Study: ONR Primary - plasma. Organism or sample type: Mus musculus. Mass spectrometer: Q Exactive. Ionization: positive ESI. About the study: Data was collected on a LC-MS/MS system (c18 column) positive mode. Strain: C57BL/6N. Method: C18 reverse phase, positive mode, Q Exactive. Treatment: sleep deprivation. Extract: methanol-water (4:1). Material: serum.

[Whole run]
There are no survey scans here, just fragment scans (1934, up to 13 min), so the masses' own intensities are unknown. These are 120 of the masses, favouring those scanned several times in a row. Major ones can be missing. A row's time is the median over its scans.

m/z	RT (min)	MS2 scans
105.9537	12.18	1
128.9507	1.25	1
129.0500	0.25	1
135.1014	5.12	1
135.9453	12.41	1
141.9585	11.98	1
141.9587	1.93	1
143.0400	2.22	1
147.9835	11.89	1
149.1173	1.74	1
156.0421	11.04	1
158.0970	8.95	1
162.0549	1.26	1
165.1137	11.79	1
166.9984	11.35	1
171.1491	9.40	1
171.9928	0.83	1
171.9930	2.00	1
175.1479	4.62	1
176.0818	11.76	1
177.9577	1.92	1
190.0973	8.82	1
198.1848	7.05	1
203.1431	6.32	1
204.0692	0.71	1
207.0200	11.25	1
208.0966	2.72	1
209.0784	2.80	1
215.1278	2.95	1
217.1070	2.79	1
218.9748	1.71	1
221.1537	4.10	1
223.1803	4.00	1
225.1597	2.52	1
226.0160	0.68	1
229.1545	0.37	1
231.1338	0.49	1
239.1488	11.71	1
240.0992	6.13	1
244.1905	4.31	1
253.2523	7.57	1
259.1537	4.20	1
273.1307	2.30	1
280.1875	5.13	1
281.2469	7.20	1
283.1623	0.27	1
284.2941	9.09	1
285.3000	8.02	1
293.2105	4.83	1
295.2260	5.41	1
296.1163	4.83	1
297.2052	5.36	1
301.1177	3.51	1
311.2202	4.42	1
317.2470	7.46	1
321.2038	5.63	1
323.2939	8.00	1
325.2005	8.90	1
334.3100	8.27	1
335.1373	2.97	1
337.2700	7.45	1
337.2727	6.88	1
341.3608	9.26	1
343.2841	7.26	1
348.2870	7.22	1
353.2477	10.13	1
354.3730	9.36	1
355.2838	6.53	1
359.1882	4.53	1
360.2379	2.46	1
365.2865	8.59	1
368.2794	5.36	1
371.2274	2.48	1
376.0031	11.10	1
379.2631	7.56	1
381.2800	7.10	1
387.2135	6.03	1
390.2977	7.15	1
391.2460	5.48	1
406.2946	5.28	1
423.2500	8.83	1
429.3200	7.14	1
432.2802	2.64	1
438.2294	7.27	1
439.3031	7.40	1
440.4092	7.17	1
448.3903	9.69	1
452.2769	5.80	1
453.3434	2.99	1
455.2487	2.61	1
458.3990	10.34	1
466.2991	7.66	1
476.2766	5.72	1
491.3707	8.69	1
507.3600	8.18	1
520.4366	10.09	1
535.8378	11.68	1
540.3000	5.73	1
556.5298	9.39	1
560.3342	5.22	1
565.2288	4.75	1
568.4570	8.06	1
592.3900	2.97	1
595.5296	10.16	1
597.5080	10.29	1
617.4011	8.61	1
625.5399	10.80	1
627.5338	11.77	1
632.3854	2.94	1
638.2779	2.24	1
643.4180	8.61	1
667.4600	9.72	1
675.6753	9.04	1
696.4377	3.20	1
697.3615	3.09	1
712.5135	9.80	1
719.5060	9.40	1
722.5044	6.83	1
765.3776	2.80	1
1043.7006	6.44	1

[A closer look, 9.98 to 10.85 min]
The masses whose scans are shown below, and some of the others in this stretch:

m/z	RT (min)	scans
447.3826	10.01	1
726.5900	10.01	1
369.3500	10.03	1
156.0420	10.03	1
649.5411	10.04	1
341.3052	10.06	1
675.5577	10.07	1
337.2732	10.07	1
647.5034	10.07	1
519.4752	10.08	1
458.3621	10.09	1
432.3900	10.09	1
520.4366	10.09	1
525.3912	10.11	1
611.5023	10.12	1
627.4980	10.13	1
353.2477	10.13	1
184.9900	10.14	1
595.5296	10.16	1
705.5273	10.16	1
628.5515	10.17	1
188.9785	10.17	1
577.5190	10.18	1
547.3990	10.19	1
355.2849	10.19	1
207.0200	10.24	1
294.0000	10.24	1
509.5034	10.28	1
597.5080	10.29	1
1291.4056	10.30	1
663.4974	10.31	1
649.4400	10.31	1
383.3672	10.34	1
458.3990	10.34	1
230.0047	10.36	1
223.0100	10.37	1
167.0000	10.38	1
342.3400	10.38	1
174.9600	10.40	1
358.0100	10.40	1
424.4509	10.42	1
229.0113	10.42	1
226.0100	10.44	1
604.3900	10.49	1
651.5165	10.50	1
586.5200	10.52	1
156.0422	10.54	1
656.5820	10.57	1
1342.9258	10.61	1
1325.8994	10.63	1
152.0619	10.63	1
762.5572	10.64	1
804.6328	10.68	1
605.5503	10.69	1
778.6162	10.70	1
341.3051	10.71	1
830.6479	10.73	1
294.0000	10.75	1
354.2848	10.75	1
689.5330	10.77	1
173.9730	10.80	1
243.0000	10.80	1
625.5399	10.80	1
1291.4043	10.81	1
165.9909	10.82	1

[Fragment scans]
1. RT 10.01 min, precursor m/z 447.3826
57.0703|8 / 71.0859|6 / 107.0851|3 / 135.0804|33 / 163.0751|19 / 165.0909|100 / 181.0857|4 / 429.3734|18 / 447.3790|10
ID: Composition C29H51O3+; not identified further. (p = 1.00). Likely class: Prenol lipids.
Peaks:
447.3790 precursor
429.3734 C29H49O2+ loss of H2O
165.0909 C10H13O2+
163.0751 C10H11O2+
135.0804 C9H11O+
71.0859 C5H11+
57.0703 C4H9+

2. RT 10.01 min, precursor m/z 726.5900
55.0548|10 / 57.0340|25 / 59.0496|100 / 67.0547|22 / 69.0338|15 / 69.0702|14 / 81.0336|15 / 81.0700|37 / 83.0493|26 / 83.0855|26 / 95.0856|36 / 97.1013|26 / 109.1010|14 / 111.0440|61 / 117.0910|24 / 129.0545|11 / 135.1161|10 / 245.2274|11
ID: Fragments with one fitting formula: 129.0545 C6H9O3+, 117.0910 C6H13O2+, 111.0440 C6H7O2+, 109.1010 C8H13+, 97.1013 C7H13+, 95.0856 C7H11+, 83.0855 C6H11+, 83.0493 C5H7O+, 81.0700 C6H9+, 81.0336 C5H5O+, 69.0702 C5H9+, 69.0338 C4H5O+, 67.0547 C5H7+, 59.0496 C3H7O+, 57.0340 C3H5O+, 55.0548 C4H7+. No confident formula. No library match.

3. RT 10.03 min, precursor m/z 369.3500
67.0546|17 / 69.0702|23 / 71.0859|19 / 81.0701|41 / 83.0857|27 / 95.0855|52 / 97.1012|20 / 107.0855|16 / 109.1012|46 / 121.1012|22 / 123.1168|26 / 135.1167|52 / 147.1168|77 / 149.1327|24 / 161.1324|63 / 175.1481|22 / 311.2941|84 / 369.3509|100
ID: Composition C27H45+; not identified further. (p = 1.00). Likely class: Steroids and steroid derivatives.
Peaks:
369.3509 precursor
175.1481 C13H19+
161.1324 C12H17+
149.1327 C11H17+
147.1168 C11H15+
135.1167 C10H15+
123.1168 C9H15+
121.1012 C9H13+
109.1012 C8H13+
107.0855 C8H11+
97.1012 C7H13+
95.0855 C7H11+
83.0857 C6H11+
81.0701 C6H9+
71.0859 C5H11+
69.0702 C5H9+
67.0546 C5H7+

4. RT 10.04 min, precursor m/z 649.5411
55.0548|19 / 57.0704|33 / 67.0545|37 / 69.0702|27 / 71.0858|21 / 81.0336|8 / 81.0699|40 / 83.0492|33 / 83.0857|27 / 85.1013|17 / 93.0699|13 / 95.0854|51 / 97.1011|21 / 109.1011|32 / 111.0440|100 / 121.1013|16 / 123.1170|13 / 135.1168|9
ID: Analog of DG 36:2; mass difference +27.9949, +CO. Formula C40H72O6, [M+H]+. The scaffold is a hypothesis.
Peaks:
135.1168 C10H15+
123.1170 C9H15+
121.1013 C9H13+
111.0440 C6H7O2+
109.1011 C8H13+
97.1011 C7H13+
95.0854 C7H11+
93.0699 C7H9+
85.1013 C6H13+
83.0857 C6H11+
83.0492 C5H7O+
81.0699 C6H9+
81.0336 C5H5O+
71.0858 C5H11+
69.0702 C5H9+
67.0545 C5H7+
57.0704 C4H9+
55.0548 C4H7+

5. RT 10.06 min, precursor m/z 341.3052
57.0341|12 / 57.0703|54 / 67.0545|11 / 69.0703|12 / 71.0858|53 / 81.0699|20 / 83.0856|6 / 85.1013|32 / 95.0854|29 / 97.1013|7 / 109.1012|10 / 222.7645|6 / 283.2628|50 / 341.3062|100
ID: Likely the lipid MG 18:0 (C21H42O4, [M+H-H2O]+). (p = 0.89).
Peaks:
341.3062 precursor
283.2628 C18H35O2+ loss of C3H6O
109.1012 C8H13+
97.1013 C7H13+
95.0854 C7H11+
85.1013 C6H13+
83.0856 C6H11+
81.0699 C6H9+
71.0858 C5H11+
69.0703 C5H9+
67.0545 C5H7+
57.0703 C4H9+
57.0341 C3H5O+

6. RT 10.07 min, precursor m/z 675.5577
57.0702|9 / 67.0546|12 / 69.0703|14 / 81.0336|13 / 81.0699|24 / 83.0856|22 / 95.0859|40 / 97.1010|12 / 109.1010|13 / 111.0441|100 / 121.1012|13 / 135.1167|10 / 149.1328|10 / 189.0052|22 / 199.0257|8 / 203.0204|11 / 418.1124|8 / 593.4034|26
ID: Fragments with one fitting formula: 149.1328 C11H17+, 135.1167 C10H15+, 121.1012 C9H13+, 111.0441 C6H7O2+, 109.1010 C8H13+, 97.1010 C7H13+, 95.0859 C7H11+, 83.0856 C6H11+, 81.0699 C6H9+, 81.0336 C5H5O+, 69.0703 C5H9+, 67.0546 C5H7+, 57.0702 C4H9+. No confident formula. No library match.

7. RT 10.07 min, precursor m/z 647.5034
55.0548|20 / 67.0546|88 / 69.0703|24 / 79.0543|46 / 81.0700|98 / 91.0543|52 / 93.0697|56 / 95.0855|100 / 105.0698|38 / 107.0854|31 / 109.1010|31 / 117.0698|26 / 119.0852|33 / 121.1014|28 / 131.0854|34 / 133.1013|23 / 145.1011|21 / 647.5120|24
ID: C43H67O4+; most likely C43H68O5 as [M+H-H2O]+. No structure assigned. (p = 0.88).
Peaks:
145.1011 C11H13+
133.1013 C10H13+
131.0854 C10H11+
121.1014 C9H13+
119.0852 C9H11+
117.0698 C9H9+
109.1010 C8H13+
107.0854 C8H11+
105.0698 C8H9+
95.0855 C7H11+
93.0697 C7H9+
91.0543 C7H7+
81.0700 C6H9+
79.0543 C6H7+
69.0703 C5H9+
67.0546 C5H7+
55.0548 C4H7+

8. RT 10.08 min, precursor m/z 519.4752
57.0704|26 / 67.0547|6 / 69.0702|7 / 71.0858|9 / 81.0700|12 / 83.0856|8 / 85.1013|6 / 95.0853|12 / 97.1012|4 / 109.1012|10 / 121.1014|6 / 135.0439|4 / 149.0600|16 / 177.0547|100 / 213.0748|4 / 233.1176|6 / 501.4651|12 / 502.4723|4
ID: Neutral losses: H2O to 501.4651. Fragments with one fitting formula: 121.1014 C9H13+, 109.1012 C8H13+, 95.0853 C7H11+, 85.1013 C6H13+, 83.0856 C6H11+, 81.0700 C6H9+, 71.0858 C5H11+, 69.0702 C5H9+, 67.0547 C5H7+, 57.0704 C4H9+. No confident formula. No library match.

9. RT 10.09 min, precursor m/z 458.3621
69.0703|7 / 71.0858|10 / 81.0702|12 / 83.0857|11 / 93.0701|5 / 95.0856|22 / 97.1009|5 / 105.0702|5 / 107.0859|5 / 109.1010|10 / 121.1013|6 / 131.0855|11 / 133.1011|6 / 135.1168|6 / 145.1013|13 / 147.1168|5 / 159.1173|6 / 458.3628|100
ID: Composition C29H48NO3+; not identified further. (p = 0.96).
Peaks:
458.3628 precursor
159.1173 C12H15+
147.1168 C11H15+
145.1013 C11H13+
135.1168 C10H15+
133.1011 C10H13+
131.0855 C10H11+
121.1013 C9H13+
109.1010 C8H13+
107.0859 C8H11+
105.0702 C8H9+
97.1009 C7H13+
95.0856 C7H11+
93.0701 C7H9+
83.0857 C6H11+
81.0702 C6H9+
71.0858 C5H11+
69.0703 C5H9+

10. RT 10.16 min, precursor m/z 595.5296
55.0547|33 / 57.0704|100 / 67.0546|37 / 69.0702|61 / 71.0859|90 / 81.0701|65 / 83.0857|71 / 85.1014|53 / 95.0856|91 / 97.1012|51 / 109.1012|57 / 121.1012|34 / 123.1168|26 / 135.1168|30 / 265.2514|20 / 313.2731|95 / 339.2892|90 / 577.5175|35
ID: C37H71O5+; most likely C37H70O5 as [M+H]+. No structure assigned. (p = 0.98). Likely class: Glycerolipids.
Peaks:
577.5175 C37H69O4+ loss of H2O
339.2892 C21H39O3+
313.2731 C19H37O3+
135.1168 C10H15+
123.1168 C9H15+
121.1012 C9H13+
109.1012 C8H13+
97.1012 C7H13+
95.0856 C7H11+
85.1014 C6H13+
83.0857 C6H11+
81.0701 C6H9+
71.0859 C5H11+
69.0702 C5H9+
67.0546 C5H7+
57.0704 C4H9+
55.0547 C4H7+

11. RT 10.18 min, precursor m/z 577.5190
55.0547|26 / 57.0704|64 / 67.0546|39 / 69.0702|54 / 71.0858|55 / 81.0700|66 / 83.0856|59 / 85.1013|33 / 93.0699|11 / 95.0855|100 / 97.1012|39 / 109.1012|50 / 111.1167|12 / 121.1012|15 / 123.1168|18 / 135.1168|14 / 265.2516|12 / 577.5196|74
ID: Comes out with scan 10, and together they fit one molecule, C37H70O5, as [M+H]+ there and [M+H-H2O]+ here. The ion is then C37H69O4+.
Peaks:
577.5196 precursor
265.2516 C18H33O+
135.1168 C10H15+
123.1168 C9H15+
121.1012 C9H13+
111.1167 C8H15+
109.1012 C8H13+
97.1012 C7H13+
95.0855 C7H11+
93.0699 C7H9+
85.1013 C6H13+
83.0856 C6H11+
81.0700 C6H9+
71.0858 C5H11+
69.0702 C5H9+
67.0546 C5H7+
57.0704 C4H9+
55.0547 C4H7+

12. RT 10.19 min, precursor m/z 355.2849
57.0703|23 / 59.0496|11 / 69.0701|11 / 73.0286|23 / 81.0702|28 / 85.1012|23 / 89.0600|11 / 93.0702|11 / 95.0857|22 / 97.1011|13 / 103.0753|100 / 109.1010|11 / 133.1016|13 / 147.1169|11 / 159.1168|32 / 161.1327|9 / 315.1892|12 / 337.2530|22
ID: Formula candidates: C21H39O4+, score 0.54. If right, neutral C21H38O4, [M+H]+. Assuming C21H39O4+: assigned product ions: 161.1327 C12H17+, 159.1168 C12H15+, 147.1169 C11H15+, 133.1016 C10H13+, 109.1010 C8H13+, 103.0753 C5H11O2+, 97.1011 C7H13+, 95.0857 C7H11+, 93.0702 C7H9+, 85.1012 C6H13+, 81.0702 C6H9+, 73.0286 C3H5O2+, 69.0701 C5H9+, 59.0496 C3H7O+, 57.0703 C4H9+. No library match.

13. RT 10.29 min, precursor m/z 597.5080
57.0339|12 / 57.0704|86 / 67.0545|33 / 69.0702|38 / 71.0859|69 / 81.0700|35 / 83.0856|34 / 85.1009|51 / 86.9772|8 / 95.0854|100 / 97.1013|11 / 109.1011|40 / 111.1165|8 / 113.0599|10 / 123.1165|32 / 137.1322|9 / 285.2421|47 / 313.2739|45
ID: C36H69O6+; most likely C36H68O6 as [M+H]+. No structure assigned. (p = 0.93). Likely class: Glycerolipids.
Peaks:
313.2739 C19H37O3+
285.2421 C17H33O3+
137.1322 C10H17+
123.1165 C9H15+
113.0599 C6H9O2+
111.1165 C8H15+
109.1011 C8H13+
97.1013 C7H13+
95.0854 C7H11+
85.1009 C6H13+
83.0856 C6H11+
81.0700 C6H9+
71.0859 C5H11+
69.0702 C5H9+
67.0545 C5H7+
57.0704 C4H9+
57.0339 C3H5O+

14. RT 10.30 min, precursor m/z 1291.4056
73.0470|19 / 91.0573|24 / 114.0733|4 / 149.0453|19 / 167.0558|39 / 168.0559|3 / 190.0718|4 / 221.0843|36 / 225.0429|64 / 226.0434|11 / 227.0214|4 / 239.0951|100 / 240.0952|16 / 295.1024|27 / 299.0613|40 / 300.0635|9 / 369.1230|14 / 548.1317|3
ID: Likely siloxane background ion. (p = 0.95)

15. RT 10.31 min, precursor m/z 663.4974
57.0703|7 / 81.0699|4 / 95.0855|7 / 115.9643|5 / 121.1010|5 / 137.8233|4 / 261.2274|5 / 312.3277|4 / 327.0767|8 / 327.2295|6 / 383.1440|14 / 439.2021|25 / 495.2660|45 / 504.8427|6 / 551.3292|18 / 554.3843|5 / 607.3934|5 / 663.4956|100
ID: Ion formula probably C41H68NaO5+. This ion alone may not settle the call. Some main peaks are unassigned, so the spectrum may be mixed.

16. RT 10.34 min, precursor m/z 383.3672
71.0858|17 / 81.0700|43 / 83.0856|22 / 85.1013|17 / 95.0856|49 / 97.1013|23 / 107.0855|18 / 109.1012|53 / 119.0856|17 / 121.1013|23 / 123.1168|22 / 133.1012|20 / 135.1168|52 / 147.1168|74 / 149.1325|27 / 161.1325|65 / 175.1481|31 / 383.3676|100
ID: Composition C28H47+; not identified further. (p = 1.00). Likely class: Steroids and steroid derivatives.
Peaks:
383.3676 precursor
175.1481 C13H19+
161.1325 C12H17+
149.1325 C11H17+
147.1168 C11H15+
135.1168 C10H15+
133.1012 C10H13+
123.1168 C9H15+
121.1013 C9H13+
119.0856 C9H11+
109.1012 C8H13+
107.0855 C8H11+
97.1013 C7H13+
95.0856 C7H11+
85.1013 C6H13+
83.0856 C6H11+
81.0700 C6H9+
71.0858 C5H11+
Structure candidates, most likely first:
0.26 Campesterol, CC(C)C(C)CCC(C)C1CCC2C3CC=C4CC(O)CCC4(C)C3CCC12C as [M+H-H2O]+
0.04 6alpha-hydroxycampestanol, CC(C)C(C)CCC(C)C1CCC2C3CC(O)C4CC(O)CCC4(C)C3CCC12C as [M+H-2H2O]+
0.70 none of these

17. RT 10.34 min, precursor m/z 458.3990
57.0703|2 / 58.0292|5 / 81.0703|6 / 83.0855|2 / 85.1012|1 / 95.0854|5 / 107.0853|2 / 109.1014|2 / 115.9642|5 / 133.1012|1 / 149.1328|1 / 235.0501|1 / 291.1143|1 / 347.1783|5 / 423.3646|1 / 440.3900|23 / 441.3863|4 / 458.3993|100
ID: Composition C30H52NO2+; not identified further. (p = 1.00).
Peaks:
458.3993 precursor
440.3900 C30H50NO+ loss of H2O
149.1328 C11H17+
133.1012 C10H13+
109.1014 C8H13+
107.0853 C8H11+
95.0854 C7H11+
85.1012 C6H13+
83.0855 C6H11+
81.0703 C6H9+
58.0292 C2H4NO+
57.0703 C4H9+

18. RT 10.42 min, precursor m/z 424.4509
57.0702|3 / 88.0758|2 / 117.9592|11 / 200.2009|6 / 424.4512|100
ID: Ion formula probably C28H58NO+.

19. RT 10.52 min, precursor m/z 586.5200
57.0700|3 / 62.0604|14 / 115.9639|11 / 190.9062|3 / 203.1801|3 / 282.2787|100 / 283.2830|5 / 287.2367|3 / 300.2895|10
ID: Formula candidates: C38H68NO3+, score 0.62. If right, neutral C38H67NO3, [M+H]+. Assuming C38H68NO3+: fragment formulas: 300.2895 C18H38NO2+, 282.2787 C18H36NO+, 62.0604 C2H8NO+. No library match.

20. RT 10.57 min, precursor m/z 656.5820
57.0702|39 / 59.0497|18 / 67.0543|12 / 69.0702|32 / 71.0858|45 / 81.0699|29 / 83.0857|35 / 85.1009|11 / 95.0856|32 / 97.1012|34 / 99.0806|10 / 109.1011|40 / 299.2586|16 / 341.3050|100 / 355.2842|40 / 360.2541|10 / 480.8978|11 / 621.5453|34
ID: Ion formula probably C39H78NO6+.
Peaks:
621.5453 C39H73O5+ loss of H2O + NH3
355.2842 C21H39O4+
341.3050 C21H41O3+
299.2586 C18H35O3+
109.1011 C8H13+
99.0806 C6H11O+
97.1012 C7H13+
95.0856 C7H11+
85.1009 C6H13+
83.0857 C6H11+
81.0699 C6H9+
71.0858 C5H11+
69.0702 C5H9+
67.0543 C5H7+
59.0497 C3H7O+
57.0702 C4H9+

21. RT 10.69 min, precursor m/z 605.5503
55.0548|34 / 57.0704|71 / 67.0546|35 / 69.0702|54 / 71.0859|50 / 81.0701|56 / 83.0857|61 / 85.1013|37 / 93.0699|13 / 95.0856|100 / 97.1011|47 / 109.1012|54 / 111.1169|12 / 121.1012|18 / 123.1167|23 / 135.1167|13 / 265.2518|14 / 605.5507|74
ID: Composition C39H73O4+; not identified further. (p = 1.00). Likely class: Glycerolipids.
Peaks:
605.5507 precursor
265.2518 C18H33O+
135.1167 C10H15+
123.1167 C9H15+
121.1012 C9H13+
111.1169 C8H15+
109.1012 C8H13+
97.1011 C7H13+
95.0856 C7H11+
93.0699 C7H9+
85.1013 C6H13+
83.0857 C6H11+
81.0701 C6H9+
71.0859 C5H11+
69.0702 C5H9+
67.0546 C5H7+
57.0704 C4H9+
55.0548 C4H7+

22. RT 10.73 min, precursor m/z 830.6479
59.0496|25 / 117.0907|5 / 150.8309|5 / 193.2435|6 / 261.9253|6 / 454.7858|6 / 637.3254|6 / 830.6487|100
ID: A weak lead: HexCer 42:3;O2, C48H89NO8, [M+Na]+. This ion alone may not settle the call. (p = 0.56).
Peaks:
830.6487 precursor
117.0907 C6H13O2+
59.0496 C3H7O+

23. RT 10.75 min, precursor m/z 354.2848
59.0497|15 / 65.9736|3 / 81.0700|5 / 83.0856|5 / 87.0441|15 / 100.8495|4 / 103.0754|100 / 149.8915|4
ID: C17H40NO6+; most likely C17H36O6 as [M+NH4]+. No structure assigned. (p = 0.92). Likely class: Organooxygen compounds.
Peaks:
103.0754 C5H11O2+
87.0441 C4H7O2+
83.0856 C6H11+
81.0700 C6H9+
59.0497 C3H7O+
Structure candidates for C17H36O6 [M+NH4]+, most likely first:
0.42 CCCCOCCOCCOCOCCOCCOCCCC
0.58 none of these

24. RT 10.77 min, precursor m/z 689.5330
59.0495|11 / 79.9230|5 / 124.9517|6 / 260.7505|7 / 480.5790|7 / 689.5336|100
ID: Likely inorganic or metal-containing ion. (p = 0.65)

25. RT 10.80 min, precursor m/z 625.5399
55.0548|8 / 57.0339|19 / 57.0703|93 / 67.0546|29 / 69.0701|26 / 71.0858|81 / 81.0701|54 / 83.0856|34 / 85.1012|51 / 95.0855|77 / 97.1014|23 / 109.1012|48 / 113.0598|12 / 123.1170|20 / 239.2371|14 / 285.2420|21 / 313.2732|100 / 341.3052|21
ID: Composition C38H73O6+; not identified further. (p = 0.97).
Peaks:
341.3052 C21H41O3+
313.2732 C19H37O3+
285.2420 C17H33O3+
239.2371 C16H31O+
123.1170 C9H15+
113.0598 C6H9O2+
109.1012 C8H13+
97.1014 C7H13+
95.0855 C7H11+
85.1012 C6H13+
83.0856 C6H11+
81.0701 C6H9+
71.0858 C5H11+
69.0701 C5H9+
67.0546 C5H7+
57.0703 C4H9+
57.0339 C3H5O+
55.0548 C4H7+

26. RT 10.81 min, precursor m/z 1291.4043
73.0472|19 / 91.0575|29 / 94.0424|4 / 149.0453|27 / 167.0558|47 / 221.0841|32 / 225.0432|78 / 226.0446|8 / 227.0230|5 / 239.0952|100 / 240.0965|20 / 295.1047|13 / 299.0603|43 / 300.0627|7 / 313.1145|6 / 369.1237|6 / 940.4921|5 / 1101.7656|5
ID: Likely siloxane background ion. (p = 0.95)

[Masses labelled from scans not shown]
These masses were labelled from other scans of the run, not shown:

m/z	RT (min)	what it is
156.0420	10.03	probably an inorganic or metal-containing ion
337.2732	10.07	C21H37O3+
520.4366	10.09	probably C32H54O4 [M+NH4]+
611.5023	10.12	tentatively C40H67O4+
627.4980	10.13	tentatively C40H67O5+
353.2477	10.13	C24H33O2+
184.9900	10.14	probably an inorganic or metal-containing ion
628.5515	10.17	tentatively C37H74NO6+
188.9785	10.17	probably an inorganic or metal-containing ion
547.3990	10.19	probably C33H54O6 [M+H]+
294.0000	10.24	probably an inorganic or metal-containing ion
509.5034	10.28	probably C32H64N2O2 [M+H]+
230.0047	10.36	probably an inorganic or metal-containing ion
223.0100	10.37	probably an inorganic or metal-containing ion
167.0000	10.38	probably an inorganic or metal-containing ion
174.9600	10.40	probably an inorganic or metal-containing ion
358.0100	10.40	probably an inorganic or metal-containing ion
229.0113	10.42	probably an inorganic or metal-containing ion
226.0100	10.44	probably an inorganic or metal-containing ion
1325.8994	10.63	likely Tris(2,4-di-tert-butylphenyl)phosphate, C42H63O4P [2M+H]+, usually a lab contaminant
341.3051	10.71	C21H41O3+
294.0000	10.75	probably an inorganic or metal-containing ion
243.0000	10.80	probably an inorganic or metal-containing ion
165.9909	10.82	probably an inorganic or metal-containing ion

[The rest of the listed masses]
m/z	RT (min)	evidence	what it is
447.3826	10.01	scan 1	C29H51O3+
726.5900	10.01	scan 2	unknown
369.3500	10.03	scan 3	C27H45+
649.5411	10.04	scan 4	probably C40H72O6 [M+H]+
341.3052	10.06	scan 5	likely MG 18:0, C21H42O4 [M+H-H2O]+
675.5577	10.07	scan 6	unknown
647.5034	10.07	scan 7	probably C43H68O5 [M+H-H2O]+
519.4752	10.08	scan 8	unknown
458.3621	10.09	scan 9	C29H48NO3+
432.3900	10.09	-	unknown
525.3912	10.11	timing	probably [M+Na]+ of the molecule that gives 520.4366 (C32H54O4)
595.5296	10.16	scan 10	probably C37H70O5 [M+H]+
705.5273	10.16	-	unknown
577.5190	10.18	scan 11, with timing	probably [M+H-H2O]+ of the molecule that gives 595.5296 (C37H70O5)
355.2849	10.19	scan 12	unknown
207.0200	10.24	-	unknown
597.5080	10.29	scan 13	probably C36H68O6 [M+H]+
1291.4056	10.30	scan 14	probably a siloxane background ion
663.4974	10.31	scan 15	tentatively C41H68NaO5+ (the spectrum may be mixed)
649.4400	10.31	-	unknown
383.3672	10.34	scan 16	C28H47+
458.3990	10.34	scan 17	C30H52NO2+
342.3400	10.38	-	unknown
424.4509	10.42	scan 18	tentatively C28H58NO+
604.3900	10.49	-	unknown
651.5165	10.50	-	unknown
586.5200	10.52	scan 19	unknown
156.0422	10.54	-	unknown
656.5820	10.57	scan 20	tentatively C39H78NO6+
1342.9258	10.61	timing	probably [2M+NH4]+ of the molecule that gives 1325.8994 (likely Tris(2,4-di-tert-butylphenyl)phosphate), usually a lab contaminant
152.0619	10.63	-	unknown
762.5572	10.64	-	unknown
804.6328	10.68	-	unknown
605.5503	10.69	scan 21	C39H73O4+
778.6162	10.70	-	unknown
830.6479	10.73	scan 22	tentatively HexCer 42:3;O2, C48H89NO8 [M+Na]+
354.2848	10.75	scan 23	probably C17H36O6 [M+NH4]+
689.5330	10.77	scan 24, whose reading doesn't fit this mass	unknown
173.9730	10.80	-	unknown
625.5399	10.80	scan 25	C38H73O6+
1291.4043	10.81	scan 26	probably a siloxane background ion

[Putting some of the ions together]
- At 10.09 min, 2 masses probably come from one molecule, C32H54O4: 520.4366 [M+NH4]+ and 525.3912 [M+Na]+.
- At 10.16 min, 2 masses probably come from one molecule, C37H70O5: 595.5296 [M+H]+ and 577.5190 [M+H-H2O]+.
- At 10.63 min, 2 masses probably come from one molecule, likely Tris(2,4-di-tert-butylphenyl)phosphate (C42H63O4P), usually a lab contaminant: 1325.8994 [2M+H]+ and 1342.9258 [2M+NH4]+.